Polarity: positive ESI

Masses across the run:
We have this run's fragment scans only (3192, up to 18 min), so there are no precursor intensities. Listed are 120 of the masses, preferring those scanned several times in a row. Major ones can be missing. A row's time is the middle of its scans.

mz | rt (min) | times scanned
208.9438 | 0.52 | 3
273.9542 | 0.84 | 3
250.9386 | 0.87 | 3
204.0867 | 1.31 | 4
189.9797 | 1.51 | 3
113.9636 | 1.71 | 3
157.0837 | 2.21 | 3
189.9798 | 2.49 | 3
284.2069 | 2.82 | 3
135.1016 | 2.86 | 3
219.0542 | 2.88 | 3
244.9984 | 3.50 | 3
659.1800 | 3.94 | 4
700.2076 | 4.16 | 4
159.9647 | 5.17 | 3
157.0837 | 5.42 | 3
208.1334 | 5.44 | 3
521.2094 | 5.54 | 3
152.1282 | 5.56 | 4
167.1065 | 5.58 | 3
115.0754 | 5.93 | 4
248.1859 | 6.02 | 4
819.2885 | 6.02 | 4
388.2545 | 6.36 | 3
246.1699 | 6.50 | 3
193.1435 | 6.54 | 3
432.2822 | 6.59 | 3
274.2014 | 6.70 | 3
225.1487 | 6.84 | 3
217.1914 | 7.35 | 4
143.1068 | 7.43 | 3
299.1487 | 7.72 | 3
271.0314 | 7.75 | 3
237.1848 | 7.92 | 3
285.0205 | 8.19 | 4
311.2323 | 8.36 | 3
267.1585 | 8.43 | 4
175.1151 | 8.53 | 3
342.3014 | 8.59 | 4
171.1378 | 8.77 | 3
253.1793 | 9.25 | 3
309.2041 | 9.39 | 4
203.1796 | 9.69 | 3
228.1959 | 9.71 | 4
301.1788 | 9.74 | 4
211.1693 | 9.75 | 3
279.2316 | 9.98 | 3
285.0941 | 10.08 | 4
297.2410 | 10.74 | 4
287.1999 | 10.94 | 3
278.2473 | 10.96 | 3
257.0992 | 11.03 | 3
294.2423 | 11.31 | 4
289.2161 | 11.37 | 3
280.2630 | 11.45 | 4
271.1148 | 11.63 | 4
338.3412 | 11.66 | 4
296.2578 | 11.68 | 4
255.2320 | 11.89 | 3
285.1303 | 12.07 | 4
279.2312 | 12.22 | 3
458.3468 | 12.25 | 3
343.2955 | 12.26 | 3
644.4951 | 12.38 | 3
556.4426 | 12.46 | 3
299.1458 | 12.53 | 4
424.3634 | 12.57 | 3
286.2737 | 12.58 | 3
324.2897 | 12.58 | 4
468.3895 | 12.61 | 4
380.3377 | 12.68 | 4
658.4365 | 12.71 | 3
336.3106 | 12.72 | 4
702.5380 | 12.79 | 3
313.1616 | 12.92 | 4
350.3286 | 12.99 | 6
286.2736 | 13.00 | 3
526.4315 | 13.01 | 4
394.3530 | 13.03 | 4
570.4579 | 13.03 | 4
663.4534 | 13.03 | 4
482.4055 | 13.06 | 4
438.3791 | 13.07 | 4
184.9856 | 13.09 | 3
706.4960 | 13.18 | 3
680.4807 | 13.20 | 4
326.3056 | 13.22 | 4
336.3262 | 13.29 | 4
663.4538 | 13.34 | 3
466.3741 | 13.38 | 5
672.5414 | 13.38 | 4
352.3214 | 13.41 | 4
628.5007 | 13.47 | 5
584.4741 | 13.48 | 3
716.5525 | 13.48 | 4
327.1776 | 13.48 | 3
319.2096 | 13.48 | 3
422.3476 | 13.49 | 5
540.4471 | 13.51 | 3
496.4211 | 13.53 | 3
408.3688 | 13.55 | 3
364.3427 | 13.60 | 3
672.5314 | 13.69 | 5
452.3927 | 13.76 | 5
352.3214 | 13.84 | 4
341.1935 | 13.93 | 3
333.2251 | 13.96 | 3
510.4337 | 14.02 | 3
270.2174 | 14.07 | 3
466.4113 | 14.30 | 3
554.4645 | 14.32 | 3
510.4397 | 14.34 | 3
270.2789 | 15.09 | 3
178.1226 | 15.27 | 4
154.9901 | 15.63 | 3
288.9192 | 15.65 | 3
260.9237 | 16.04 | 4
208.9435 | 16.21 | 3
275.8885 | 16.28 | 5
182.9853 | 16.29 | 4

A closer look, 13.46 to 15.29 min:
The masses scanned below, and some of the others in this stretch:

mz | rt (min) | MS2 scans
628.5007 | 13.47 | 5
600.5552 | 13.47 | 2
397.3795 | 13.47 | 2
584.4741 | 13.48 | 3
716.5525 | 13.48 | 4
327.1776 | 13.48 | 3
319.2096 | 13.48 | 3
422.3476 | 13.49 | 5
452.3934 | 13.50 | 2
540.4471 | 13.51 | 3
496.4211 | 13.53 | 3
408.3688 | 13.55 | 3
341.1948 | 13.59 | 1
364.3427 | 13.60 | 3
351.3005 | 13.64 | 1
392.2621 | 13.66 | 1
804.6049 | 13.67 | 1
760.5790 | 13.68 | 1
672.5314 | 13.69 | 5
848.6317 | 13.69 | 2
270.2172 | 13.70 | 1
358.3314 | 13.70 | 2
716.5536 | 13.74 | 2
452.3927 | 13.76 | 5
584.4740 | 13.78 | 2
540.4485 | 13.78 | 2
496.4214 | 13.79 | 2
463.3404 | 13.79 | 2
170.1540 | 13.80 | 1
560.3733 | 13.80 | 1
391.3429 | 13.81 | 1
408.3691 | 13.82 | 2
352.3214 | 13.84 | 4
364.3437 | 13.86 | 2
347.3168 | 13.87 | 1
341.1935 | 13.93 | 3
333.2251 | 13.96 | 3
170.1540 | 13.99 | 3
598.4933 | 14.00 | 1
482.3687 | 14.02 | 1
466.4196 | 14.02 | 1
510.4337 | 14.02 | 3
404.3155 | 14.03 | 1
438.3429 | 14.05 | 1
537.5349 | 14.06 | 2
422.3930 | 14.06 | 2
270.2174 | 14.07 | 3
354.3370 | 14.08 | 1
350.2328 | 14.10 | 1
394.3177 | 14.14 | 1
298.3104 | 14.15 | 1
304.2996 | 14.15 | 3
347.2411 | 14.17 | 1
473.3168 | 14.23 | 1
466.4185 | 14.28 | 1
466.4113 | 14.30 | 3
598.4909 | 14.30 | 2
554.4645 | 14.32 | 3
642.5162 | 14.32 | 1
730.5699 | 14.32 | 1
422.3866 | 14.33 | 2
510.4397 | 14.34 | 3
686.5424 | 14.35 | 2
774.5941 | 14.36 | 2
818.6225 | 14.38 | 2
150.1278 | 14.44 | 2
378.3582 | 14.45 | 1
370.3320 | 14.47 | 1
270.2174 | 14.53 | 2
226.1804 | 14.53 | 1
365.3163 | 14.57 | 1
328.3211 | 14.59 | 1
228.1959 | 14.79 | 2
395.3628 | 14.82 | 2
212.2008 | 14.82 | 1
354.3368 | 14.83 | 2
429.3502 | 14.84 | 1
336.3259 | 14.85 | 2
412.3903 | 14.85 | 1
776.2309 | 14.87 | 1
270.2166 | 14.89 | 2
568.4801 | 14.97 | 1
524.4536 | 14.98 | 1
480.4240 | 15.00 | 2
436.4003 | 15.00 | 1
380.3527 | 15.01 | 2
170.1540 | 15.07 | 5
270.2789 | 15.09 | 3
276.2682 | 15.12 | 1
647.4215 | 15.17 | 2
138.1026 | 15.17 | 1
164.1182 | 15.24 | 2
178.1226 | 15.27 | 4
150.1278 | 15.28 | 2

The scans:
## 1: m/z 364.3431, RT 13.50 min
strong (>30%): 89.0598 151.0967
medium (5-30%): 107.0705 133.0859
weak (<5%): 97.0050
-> Peaks explained: 151.0967 C6H15O4+, 107.0705 C4H11O3+. Tentatively 2-[2-(2-tetradecoxyethoxy)ethoxy]ethanol, CCCCCCCCCCCCCCOCCOCCOCCO or a related isomer (C20H42O4, [M+NH4]+).

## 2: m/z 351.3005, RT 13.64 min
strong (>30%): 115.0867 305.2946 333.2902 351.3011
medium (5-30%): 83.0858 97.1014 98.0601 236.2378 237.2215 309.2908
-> Assigned ions: 333.2902 C21H37N2O+, 305.2946 C20H37N2+, 237.2215 C16H29O+, 115.0867 C5H11N2O+, 97.1014 C7H13+, 83.0858 C6H11+. A weak lead: FA 16:1 amide of ornithine, C21H40N2O3, [M+H-H2O]+.

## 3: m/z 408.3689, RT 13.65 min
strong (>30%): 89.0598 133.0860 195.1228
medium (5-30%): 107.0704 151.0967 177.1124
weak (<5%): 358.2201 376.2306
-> Assigned product ions: 195.1228 C8H19O5+, 151.0967 C6H15O4+. Tentatively 2-[2-[2-(2-tetradecoxyethoxy)ethoxy]ethoxy]ethanol, CCCCCCCCCCCCCCOCCOCCOCCOCCO or a related isomer (C22H46O5, [M+NH4]+).

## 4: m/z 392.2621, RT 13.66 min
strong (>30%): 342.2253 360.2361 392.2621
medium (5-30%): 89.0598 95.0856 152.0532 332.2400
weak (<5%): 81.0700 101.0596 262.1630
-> Peaks explained: 360.2361 C22H34NOS+, 342.2253 C22H32NS+, 332.2400 C21H34NS+, 152.0532 C8H10NS+, 95.0856 C7H11+, 81.0700 C6H9+. Tentative composition C23H38NO2S+.

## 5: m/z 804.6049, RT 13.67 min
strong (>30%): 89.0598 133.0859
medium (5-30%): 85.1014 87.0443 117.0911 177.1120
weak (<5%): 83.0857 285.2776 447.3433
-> Peaks explained: 177.1120 C8H17O4+, 133.0859 C6H13O3+, 117.0911 C6H13O2+, 89.0598 C4H9O2+, 87.0443 C4H7O2+, 85.1014 C6H13+. C40H86NO14+; most likely C40H82O14 as [M+NH4]+. No structure assigned. Class: Organooxygen compounds.
Candidates for C40H82O14 [M+NH4]+, with the chance of each: CCCCCCCCCCCCCCOCCOCCOCCOCCOCCOCCOCCOCCOCCOCCOCCOCCOCCO: 0.49; something else: 0.51

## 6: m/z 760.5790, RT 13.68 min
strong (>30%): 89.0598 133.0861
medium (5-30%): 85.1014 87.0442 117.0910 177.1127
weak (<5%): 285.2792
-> Peaks explained: 177.1127 C8H17O4+, 133.0861 C6H13O3+, 117.0910 C6H13O2+, 89.0598 C4H9O2+, 87.0442 C4H7O2+, 85.1014 C6H13+. C38H82NO13+; most likely C38H78O13 as [M+NH4]+. No structure assigned.

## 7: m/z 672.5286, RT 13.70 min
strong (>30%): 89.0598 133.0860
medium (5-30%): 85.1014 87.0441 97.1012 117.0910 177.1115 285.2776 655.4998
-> Assigned ions: 133.0860 C6H13O3+, 89.0598 C4H9O2+, 87.0441 C4H7O2+, 85.1014 C6H13+. C34H74NO11+; most likely C34H70O11 as [M+NH4]+. No structure assigned.

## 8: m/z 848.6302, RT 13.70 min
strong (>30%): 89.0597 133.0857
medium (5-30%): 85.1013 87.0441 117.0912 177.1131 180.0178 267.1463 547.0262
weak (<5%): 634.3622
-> Assigned ions: 177.1131 C8H17O4+, 133.0857 C6H13O3+, 117.0912 C6H13O2+, 89.0597 C4H9O2+, 87.0441 C4H7O2+, 85.1013 C6H13+. C42H90NO15+; most likely C42H86O15 as [M+NH4]+. No structure assigned.
Candidates for C42H86O15 [M+NH4]+, with the chance of each: CCCCCCCCCCCCCCOCCOCCOCCOCCOCCOCCOCCOCCOCCOCCOCCOCCOCCOCCO: 0.47; something else: 0.53

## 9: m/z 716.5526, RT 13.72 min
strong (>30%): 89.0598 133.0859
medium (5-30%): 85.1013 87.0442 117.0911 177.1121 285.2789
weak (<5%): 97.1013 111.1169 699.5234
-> Fragment formulas: 133.0859 C6H13O3+, 89.0598 C4H9O2+, 85.1013 C6H13+. Tentatively CCCCCCCCCCCCCCOCCOCCOCCOCCOCCOCCOCCOCCOCCOCCOCCO or a related isomer (C36H74O12, [M+NH4]+).

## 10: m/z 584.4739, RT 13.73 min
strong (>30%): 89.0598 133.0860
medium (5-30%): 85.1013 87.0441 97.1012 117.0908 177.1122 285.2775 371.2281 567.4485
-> Fragments: 177.1122 C8H17O4+, 133.0860 C6H13O3+, 89.0598 C4H9O2+, 85.1013 C6H13+. Tentatively CCCCCCCCCCCCCCOCCOCCOCCOCCOCCOCCOCCOCCO or a related isomer (C30H62O9, [M+NH4]+).

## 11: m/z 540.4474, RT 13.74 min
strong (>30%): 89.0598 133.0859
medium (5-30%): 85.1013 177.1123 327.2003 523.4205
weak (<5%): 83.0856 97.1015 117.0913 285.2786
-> Fragments: 523.4205 C28H59O8+, 85.1013 C6H13+. Tentatively CCCCCCCCCCCCCCOCCOCCOCCOCCOCCOCCOCCO or a related isomer (C28H58O8, [M+NH4]+).

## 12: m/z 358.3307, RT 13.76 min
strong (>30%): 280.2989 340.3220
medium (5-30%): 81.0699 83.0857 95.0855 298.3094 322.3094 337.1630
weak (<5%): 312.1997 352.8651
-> Fragments: 340.3220 C21H42NO2+, 322.3094 C21H40NO+, 298.3094 C19H40NO+, 280.2989 C19H38N+. Probably Cer 21:0;O2, C21H43NO3, as [M+H]+.

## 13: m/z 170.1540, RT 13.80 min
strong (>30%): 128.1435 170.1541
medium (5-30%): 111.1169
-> Peaks explained: 128.1435 C8H18N+, 111.1169 C8H15+. C10H20NO+; most likely C10H19NO as [M+H]+. No structure assigned.

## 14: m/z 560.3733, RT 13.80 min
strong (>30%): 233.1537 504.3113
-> Tentative formulas, best first: C36H50NO4+, score 0.49. Losses from the precursor: C4H8 to 504.3113.

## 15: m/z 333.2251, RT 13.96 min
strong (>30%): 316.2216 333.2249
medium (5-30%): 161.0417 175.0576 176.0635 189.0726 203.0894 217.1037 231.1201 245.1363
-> Peaks explained: 189.0726 C12H13S+, 175.0576 C11H11S+. Precursor ion composition C21H33OS+; no structure assigned.

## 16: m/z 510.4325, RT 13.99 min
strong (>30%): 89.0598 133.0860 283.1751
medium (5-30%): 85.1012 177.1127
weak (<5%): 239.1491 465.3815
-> Assigned product ions: 283.1751 C12H27O7+, 239.1491 C10H23O6+, 85.1012 C6H13+. C27H60NO7+; most likely C27H56O7 as [M+NH4]+. No structure assigned. Class: Organooxygen compounds.
Candidates for C27H56O7 [M+NH4]+, with the chance of each: CCCCCCCCCCCCCCCOCCOCCOCCOCCOCCOCCO: 0.50; something else: 0.50

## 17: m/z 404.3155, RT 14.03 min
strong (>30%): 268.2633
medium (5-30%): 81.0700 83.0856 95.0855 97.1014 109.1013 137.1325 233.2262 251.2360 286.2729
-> Fragment formulas: 268.2633 C17H34NO+, 251.2360 C17H31O+, 233.2262 C17H29+, 97.1014 C7H13+. C25H42NO3+; most likely C25H41NO3 as [M+H]+. No structure assigned.

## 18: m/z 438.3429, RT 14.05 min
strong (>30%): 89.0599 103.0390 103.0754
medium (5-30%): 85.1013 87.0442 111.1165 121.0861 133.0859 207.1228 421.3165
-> Peaks explained: 133.0859 C6H13O3+, 103.0754 C5H11O2+, 103.0390 C4H7O3+, 89.0599 C4H9O2+. C22H48NO7+; most likely C22H44O7 as [M+NH4]+. No structure assigned.
Candidates for C22H44O7 [M+NH4]+, with the chance of each: CCCCCCCCCCCCOC(=O)COCCOCCOCCOCCO (in silico): 0.12; 3,6,9,12,15-Pentaoxaheptacosanoicacid, CCCCCCCCCCCCOCCOCCOCCOCCOCC(=O)O: 0.05; something else: 0.83

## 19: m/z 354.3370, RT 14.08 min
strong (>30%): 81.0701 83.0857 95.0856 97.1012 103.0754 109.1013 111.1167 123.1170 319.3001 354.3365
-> Assigned product ions: 97.1012 C7H13+, 83.0857 C6H11+, 81.0701 C6H9+. The ion is C22H44NO2+.

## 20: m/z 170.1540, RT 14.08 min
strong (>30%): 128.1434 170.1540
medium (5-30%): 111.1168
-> C10H20NO+; most likely C10H19NO as [M+H]+. No structure assigned.

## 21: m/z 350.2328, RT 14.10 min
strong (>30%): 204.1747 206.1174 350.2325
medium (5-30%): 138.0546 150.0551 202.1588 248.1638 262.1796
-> Assigned product ions: 262.1796 C16H24NO2+, 248.1638 C15H22NO2+, 206.1174 C12H16NO2+, 204.1747 C14H22N+, 202.1588 C14H20N+, 150.0551 C8H8NO2+. The ion is C20H32NO4+.

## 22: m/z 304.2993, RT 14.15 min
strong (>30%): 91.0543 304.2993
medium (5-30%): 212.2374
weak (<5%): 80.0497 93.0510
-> Assigned product ions: 212.2374 C14H30N+, 91.0543 C7H7+, 80.0497 C5H6N+. The ion is C21H38N+.

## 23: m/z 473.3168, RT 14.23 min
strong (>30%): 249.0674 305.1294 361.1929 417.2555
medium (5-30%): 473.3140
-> C29H46O3P+; most likely C29H45O3P as [M+H]+. No structure assigned.
Candidates for C29H45O3P [M+H]+, with the chance of each: CC(C)(C)c1ccc(OP(C)(=O)Oc2ccc(C(C)(C)C)cc2C(C)(C)C)c(C(C)(C)C)c1: 0.25; bis(2,4-ditert-butylphenyl) methyl phosphite, COP(Oc1ccc(C(C)(C)C)cc1C(C)(C)C)Oc1ccc(C(C)(C)C)cc1C(C)(C)C: 0.14; Cc1cc(C(C)(C)C)c(OP(O)Oc2ccc(C(C)(C)C)cc2C(C)(C)C)c(C(C)(C)C)c1: 0.11; something else: 0.50

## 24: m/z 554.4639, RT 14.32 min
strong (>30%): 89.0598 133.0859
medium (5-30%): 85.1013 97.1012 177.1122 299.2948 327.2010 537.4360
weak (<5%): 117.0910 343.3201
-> Assigned ions: 537.4360 C29H61O8+, 327.2010 C14H31O8+, 85.1013 C6H13+. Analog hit: Polidocanol | CCCCCCCCCCCCOCCOCCOCCOCCOCCOCCOCCOCCOCCO | [M+NH4]+ | delta -46.0055 | -CH2O2. (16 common, 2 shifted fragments) That gives C29H60O8 ([M+NH4]+). The formula is firmer than the structure.

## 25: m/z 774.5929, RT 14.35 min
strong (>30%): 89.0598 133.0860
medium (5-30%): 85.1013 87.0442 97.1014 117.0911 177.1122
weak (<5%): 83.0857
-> Assigned ions: 177.1122 C8H17O4+, 133.0860 C6H13O3+, 89.0598 C4H9O2+, 85.1013 C6H13+. C39H84NO13+; most likely C39H80O13 as [M+NH4]+. No structure assigned. Class: Organooxygen compounds.
Candidates for C39H80O13 [M+NH4]+, with the chance of each: CCCCCCCCCCCCCCCOCCOCCOCCOCCOCCOCCOCCOCCOCCOCCOCCOCCO: 0.49; something else: 0.51

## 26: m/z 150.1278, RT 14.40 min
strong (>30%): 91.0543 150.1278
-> Tentatively Benzyltrimethylammonium, C[N+](C)(C)Cc1ccccc1 (C10H16N, [M]+). A better scan would help confirm this.
Candidates for C10H16N [M]+, with the chance of each: Benzyltrimethylammonium, C[N+](C)(C)Cc1ccccc1: 0.59; something else: 0.41

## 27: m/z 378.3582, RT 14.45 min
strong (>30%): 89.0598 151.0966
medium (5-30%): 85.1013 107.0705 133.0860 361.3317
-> Peaks explained: 361.3317 C21H45O4+, 151.0966 C6H15O4+, 85.1013 C6H13+. Tentatively 2-[2-(2-pentadecoxyethoxy)ethoxy]ethanol, CCCCCCCCCCCCCCCOCCOCCOCCO or a related isomer (C21H44O4, [M+NH4]+). Class: Organooxygen compounds.

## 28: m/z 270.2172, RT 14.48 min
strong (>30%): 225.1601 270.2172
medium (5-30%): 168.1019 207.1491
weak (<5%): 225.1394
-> C14H28N3O2+; most likely C14H27N3O2 as [M+H]+. No structure assigned.

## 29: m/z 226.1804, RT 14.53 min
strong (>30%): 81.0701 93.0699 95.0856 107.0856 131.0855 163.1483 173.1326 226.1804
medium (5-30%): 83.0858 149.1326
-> Assigned ions: 173.1326 C13H17+, 107.0856 C8H11+, 95.0856 C7H11+, 81.0701 C6H9+. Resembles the [M+H-H2O]+ spectrum of Brassylic acid (O=C(O)CCCCCCCCCCCC(=O)O, m/z 227.1642); the precursor differs by +HN -O. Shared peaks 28, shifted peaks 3. That gives C13H24NO2+. Probably O replaced by NH (such as acid to amide); the site is not known. The formula is firmer than the structure.

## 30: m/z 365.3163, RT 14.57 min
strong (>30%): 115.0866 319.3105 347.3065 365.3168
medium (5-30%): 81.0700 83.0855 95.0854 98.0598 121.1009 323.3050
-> Probably FA 17:1 amide of ornithine, C22H42N2O3, as [M+H-H2O]+.

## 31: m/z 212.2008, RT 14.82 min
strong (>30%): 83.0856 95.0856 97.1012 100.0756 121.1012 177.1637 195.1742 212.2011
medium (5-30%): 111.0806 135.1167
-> Peaks explained: 177.1637 C13H21+, 97.1012 C7H13+, 83.0856 C6H11+. A weak lead: FA 13:1 amide, C13H25NO, [M+H]+.

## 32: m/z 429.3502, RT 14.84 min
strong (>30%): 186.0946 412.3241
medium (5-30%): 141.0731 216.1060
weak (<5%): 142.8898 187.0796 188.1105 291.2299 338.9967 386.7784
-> Tentative formulas, best first: C24H49N2O2S+, score 0.46. Losses from the precursor: NH3 to 412.3241.

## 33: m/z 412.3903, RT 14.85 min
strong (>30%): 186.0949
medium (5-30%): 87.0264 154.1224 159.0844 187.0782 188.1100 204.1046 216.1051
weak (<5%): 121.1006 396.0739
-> Tentative composition C24H50N3O2+. Another ion of the same compound would help confirm this. Much of the strong signal is not assigned to this ion.

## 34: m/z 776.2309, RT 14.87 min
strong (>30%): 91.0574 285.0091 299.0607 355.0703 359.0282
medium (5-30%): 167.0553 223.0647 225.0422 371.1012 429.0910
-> Likely siloxane background ion.

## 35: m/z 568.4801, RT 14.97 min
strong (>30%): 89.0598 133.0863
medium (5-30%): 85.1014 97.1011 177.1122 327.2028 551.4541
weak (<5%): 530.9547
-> Assigned product ions: 551.4541 C30H63O8+, 327.2028 C14H31O8+, 85.1014 C6H13+. Tentatively CCCCCCCCCCCCCCCCOCCOCCOCCOCCOCCOCCOCCO or a related isomer (C30H62O8, [M+NH4]+).

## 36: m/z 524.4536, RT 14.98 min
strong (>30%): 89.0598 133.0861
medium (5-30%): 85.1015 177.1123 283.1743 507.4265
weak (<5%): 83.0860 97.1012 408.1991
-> Assigned ions: 507.4265 C28H59O7+, 283.1743 C12H27O7+, 85.1015 C6H13+. Tentatively CCCCCCCCCCCCCCCCOCCOCCOCCOCCOCCOCCO or a related isomer (C28H58O7, [M+NH4]+). Class: Organooxygen compounds.

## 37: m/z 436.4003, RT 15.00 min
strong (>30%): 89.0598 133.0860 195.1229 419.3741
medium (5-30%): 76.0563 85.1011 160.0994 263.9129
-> Assigned ions: 419.3741 C24H51O5+, 195.1229 C8H19O5+, 85.1011 C6H13+. [M+NH4]+ of C24H50O5; probably 2-[2-[2-(2-hexadecoxyethoxy)ethoxy]ethoxy]ethanol, CCCCCCCCCCCCCCCCOCCOCCOCCOCCO or a near isomer.

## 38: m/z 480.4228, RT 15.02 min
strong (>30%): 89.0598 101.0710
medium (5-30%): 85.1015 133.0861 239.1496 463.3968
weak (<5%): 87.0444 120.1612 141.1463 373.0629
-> Small ions: 133.0861 C6H13O3+, 101.0710 C4H9N2O+, 89.0598 C4H9O2+, 85.1015 C6H13+. Commonly read as 133.0861 (polyethylene glycol unit), 89.0598 (polyethylene glycol unit), though other structures fit.

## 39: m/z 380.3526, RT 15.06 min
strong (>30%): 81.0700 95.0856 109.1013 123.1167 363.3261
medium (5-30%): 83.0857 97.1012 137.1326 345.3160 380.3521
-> Assigned product ions: 363.3261 C24H43O2+, 81.0700 C6H9+. C24H46NO2+; most likely C24H42O2 as [M+NH4]+. No structure assigned.

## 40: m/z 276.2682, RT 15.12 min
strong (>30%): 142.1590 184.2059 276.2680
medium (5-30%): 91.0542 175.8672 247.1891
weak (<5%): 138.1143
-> Fragment formulas: 184.2059 C12H26N+, 142.1590 C9H20N+, 91.0542 C7H7+. Tentatively Benzyl-tributylammonium, CCCC[N+](CCCC)(CCCC)Cc1ccccc1 (C19H34N, [M]+). Class: Benzene and substituted derivatives.
Candidates for C19H34N [M]+, with the chance of each: Benzyl-tributylammonium, CCCC[N+](CCCC)(CCCC)Cc1ccccc1: 0.59; something else: 0.41

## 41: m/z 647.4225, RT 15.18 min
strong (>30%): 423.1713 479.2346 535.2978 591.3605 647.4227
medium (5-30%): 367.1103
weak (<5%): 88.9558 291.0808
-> Tentative formulas, best first: C30H63O14+, score 0.82. If right, neutral C30H62O14, [M+H]+. Assuming C30H63O14+: fragments: 535.2978 C22H47O14+, 479.2346 C18H39O14+. Losses from the precursor: C4H8 to 591.3605.

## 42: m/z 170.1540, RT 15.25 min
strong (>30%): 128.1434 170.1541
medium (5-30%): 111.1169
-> Assigned ions: 128.1434 C8H18N+, 111.1169 C8H15+. C10H20NO+; most likely C10H19NO as [M+H]+. No structure assigned.

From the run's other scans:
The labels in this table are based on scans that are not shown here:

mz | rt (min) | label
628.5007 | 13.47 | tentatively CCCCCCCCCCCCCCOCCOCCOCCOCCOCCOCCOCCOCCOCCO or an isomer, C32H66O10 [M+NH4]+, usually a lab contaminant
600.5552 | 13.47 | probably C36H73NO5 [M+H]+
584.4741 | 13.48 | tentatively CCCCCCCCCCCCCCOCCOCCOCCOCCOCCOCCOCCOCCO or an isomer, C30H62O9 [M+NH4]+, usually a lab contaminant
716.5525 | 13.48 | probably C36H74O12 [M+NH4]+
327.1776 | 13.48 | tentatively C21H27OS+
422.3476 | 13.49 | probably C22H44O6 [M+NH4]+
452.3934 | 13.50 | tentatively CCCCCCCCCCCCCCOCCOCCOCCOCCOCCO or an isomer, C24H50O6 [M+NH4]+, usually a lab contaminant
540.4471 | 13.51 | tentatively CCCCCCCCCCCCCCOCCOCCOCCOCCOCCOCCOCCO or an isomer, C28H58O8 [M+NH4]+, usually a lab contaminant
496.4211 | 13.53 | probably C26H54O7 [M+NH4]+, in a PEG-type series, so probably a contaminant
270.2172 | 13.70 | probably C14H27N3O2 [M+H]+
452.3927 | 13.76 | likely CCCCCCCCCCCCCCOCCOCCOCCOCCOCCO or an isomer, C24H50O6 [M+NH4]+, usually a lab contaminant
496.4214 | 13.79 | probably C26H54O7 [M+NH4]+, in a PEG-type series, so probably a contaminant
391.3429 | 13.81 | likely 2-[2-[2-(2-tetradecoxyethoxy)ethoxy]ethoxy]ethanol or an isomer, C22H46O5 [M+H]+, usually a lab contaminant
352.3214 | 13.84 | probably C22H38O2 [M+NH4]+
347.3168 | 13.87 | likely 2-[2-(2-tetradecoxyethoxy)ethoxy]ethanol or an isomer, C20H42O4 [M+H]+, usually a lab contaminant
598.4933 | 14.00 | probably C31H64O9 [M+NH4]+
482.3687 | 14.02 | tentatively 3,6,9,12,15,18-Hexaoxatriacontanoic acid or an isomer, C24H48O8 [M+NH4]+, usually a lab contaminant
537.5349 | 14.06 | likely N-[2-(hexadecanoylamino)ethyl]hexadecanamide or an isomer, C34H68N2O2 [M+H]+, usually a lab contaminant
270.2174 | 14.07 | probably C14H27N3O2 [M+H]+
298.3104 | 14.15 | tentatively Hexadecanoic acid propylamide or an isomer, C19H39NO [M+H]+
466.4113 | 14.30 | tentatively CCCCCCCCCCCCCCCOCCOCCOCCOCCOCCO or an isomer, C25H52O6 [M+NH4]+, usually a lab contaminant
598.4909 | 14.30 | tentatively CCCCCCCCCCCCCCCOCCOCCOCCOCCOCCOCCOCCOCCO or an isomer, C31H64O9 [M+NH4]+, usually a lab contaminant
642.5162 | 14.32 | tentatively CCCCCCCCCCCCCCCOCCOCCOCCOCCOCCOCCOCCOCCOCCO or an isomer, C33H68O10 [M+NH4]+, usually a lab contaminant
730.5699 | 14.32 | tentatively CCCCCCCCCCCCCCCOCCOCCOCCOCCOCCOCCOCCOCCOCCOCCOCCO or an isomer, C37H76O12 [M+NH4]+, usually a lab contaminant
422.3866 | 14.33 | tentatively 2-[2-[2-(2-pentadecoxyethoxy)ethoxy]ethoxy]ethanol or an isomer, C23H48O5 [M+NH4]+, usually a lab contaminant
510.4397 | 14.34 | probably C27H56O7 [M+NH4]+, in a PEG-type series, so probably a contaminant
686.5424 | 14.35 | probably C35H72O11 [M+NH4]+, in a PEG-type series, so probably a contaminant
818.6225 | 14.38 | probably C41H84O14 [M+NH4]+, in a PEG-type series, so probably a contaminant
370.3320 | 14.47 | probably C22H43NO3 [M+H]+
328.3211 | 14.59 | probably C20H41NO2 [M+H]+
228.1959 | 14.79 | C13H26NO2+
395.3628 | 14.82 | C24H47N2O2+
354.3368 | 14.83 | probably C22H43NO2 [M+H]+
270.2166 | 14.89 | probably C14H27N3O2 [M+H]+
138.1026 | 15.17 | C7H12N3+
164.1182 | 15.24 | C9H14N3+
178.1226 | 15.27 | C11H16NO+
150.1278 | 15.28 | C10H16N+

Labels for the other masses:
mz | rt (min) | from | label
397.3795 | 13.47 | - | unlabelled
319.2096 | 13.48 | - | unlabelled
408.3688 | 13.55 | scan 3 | tentatively 2-[2-[2-(2-tetradecoxyethoxy)ethoxy]ethoxy]ethanol or an isomer, C22H46O5 [M+NH4]+, usually a lab contaminant
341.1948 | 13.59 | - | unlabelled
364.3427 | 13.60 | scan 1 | tentatively 2-[2-(2-tetradecoxyethoxy)ethoxy]ethanol or an isomer, C20H42O4 [M+NH4]+, usually a lab contaminant
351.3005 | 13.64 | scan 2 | tentatively FA 16:1 amide of ornithine, C21H40N2O3 [M+H-H2O]+
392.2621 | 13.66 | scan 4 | tentatively C23H38NO2S+
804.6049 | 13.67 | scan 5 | probably C40H82O14 [M+NH4]+
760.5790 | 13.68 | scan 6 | probably C38H78O13 [M+NH4]+
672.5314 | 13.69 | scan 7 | probably C34H70O11 [M+NH4]+
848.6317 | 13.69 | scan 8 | probably C42H86O15 [M+NH4]+
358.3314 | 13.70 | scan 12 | likely Cer 21:0;O2, C21H43NO3 [M+H]+
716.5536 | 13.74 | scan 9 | tentatively CCCCCCCCCCCCCCOCCOCCOCCOCCOCCOCCOCCOCCOCCOCCOCCO or an isomer, C36H74O12 [M+NH4]+, usually a lab contaminant
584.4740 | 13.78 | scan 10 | tentatively CCCCCCCCCCCCCCOCCOCCOCCOCCOCCOCCOCCOCCO or an isomer, C30H62O9 [M+NH4]+, usually a lab contaminant
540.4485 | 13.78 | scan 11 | tentatively CCCCCCCCCCCCCCOCCOCCOCCOCCOCCOCCOCCO or an isomer, C28H58O8 [M+NH4]+, usually a lab contaminant
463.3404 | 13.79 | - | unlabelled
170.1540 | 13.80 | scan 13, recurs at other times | probably C10H19NO [M+H]+ (perhaps background, or a peak's tail)
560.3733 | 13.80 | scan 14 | unlabelled
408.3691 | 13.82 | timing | probably [M+NH4]+ of the molecule that gives 391.3429 (C22H46O5), usually a lab contaminant
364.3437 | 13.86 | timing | probably [M+NH4]+ of the molecule that gives 347.3168 (likely 2-[2-(2-tetradecoxyethoxy)ethoxy]ethanol or an isomer), usually a lab contaminant
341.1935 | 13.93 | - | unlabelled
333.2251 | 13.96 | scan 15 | C21H33OS+
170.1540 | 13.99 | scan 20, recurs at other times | probably C10H19NO [M+H]+ (perhaps background, or a peak's tail)
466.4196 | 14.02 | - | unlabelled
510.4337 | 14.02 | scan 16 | probably C27H56O7 [M+NH4]+
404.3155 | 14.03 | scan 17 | probably C25H41NO3 [M+H]+
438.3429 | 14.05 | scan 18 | probably C22H44O7 [M+NH4]+
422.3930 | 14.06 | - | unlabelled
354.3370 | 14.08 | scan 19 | C22H44NO2+
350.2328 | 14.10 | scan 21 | C20H32NO4+
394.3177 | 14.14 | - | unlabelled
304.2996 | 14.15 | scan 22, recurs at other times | C21H38N+ (perhaps background, or a peak's tail)
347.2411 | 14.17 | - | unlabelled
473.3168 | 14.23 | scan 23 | probably C29H45O3P [M+H]+
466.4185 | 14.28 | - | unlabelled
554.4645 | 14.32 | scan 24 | probably C29H60O8 [M+NH4]+, in a PEG-type series, so probably a contaminant
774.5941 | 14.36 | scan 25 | probably C39H80O13 [M+NH4]+, in a PEG-type series, so probably a contaminant
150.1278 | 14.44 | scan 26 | tentatively Benzyltrimethylammonium, C10H16N [M]+, usually a lab contaminant
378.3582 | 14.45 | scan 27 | tentatively 2-[2-(2-pentadecoxyethoxy)ethoxy]ethanol or an isomer, C21H44O4 [M+NH4]+, usually a lab contaminant
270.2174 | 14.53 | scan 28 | probably C14H27N3O2 [M+H]+
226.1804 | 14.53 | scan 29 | C13H24NO2+
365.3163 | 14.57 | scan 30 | likely FA 17:1 amide of ornithine, C22H42N2O3 [M+H-H2O]+
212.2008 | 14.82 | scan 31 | tentatively FA 13:1 amide, C13H25NO [M+H]+, usually a lab contaminant
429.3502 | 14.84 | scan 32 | unlabelled
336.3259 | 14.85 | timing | probably [M+H-H2O]+ of the molecule that gives 354.3368 (C22H43NO2)
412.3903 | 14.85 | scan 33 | tentatively C24H50N3O2+ (the spectrum may be mixed)
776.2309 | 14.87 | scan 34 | probably a siloxane background ion
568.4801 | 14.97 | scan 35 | tentatively CCCCCCCCCCCCCCCCOCCOCCOCCOCCOCCOCCOCCO or an isomer, C30H62O8 [M+NH4]+, usually a lab contaminant
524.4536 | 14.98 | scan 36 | tentatively CCCCCCCCCCCCCCCCOCCOCCOCCOCCOCCOCCO or an isomer, C28H58O7 [M+NH4]+, usually a lab contaminant
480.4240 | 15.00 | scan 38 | unlabelled
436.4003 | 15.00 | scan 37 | likely 2-[2-[2-(2-hexadecoxyethoxy)ethoxy]ethoxy]ethanol or an isomer, C24H50O5 [M+NH4]+, usually a lab contaminant
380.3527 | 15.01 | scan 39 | probably C24H42O2 [M+NH4]+
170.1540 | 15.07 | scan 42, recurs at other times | probably C10H19NO [M+H]+ (perhaps background, or a peak's tail)
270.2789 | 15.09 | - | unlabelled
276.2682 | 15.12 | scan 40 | tentatively Benzyl-tributylammonium, C19H34N [M]+, usually a lab contaminant
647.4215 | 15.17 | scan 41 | unlabelled

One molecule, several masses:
- At 13.81 min, 2 masses probably come from one molecule, likely 2-[2-[2-(2-tetradecoxyethoxy)ethoxy]ethoxy]ethanol or an isomer (C22H46O5), usually a lab contaminant: 391.3429 [M+H]+ and 408.3691 [M+NH4]+.
- At 13.87 min, 2 masses probably come from one molecule, likely 2-[2-(2-tetradecoxyethoxy)ethoxy]ethanol or an isomer (C20H42O4), usually a lab contaminant: 347.3168 [M+H]+ and 364.3437 [M+NH4]+.
- At 14.83 min, 2 masses probably come from one molecule, C22H43NO2: 354.3368 [M+H]+ and 336.3259 [M+H-H2O]+.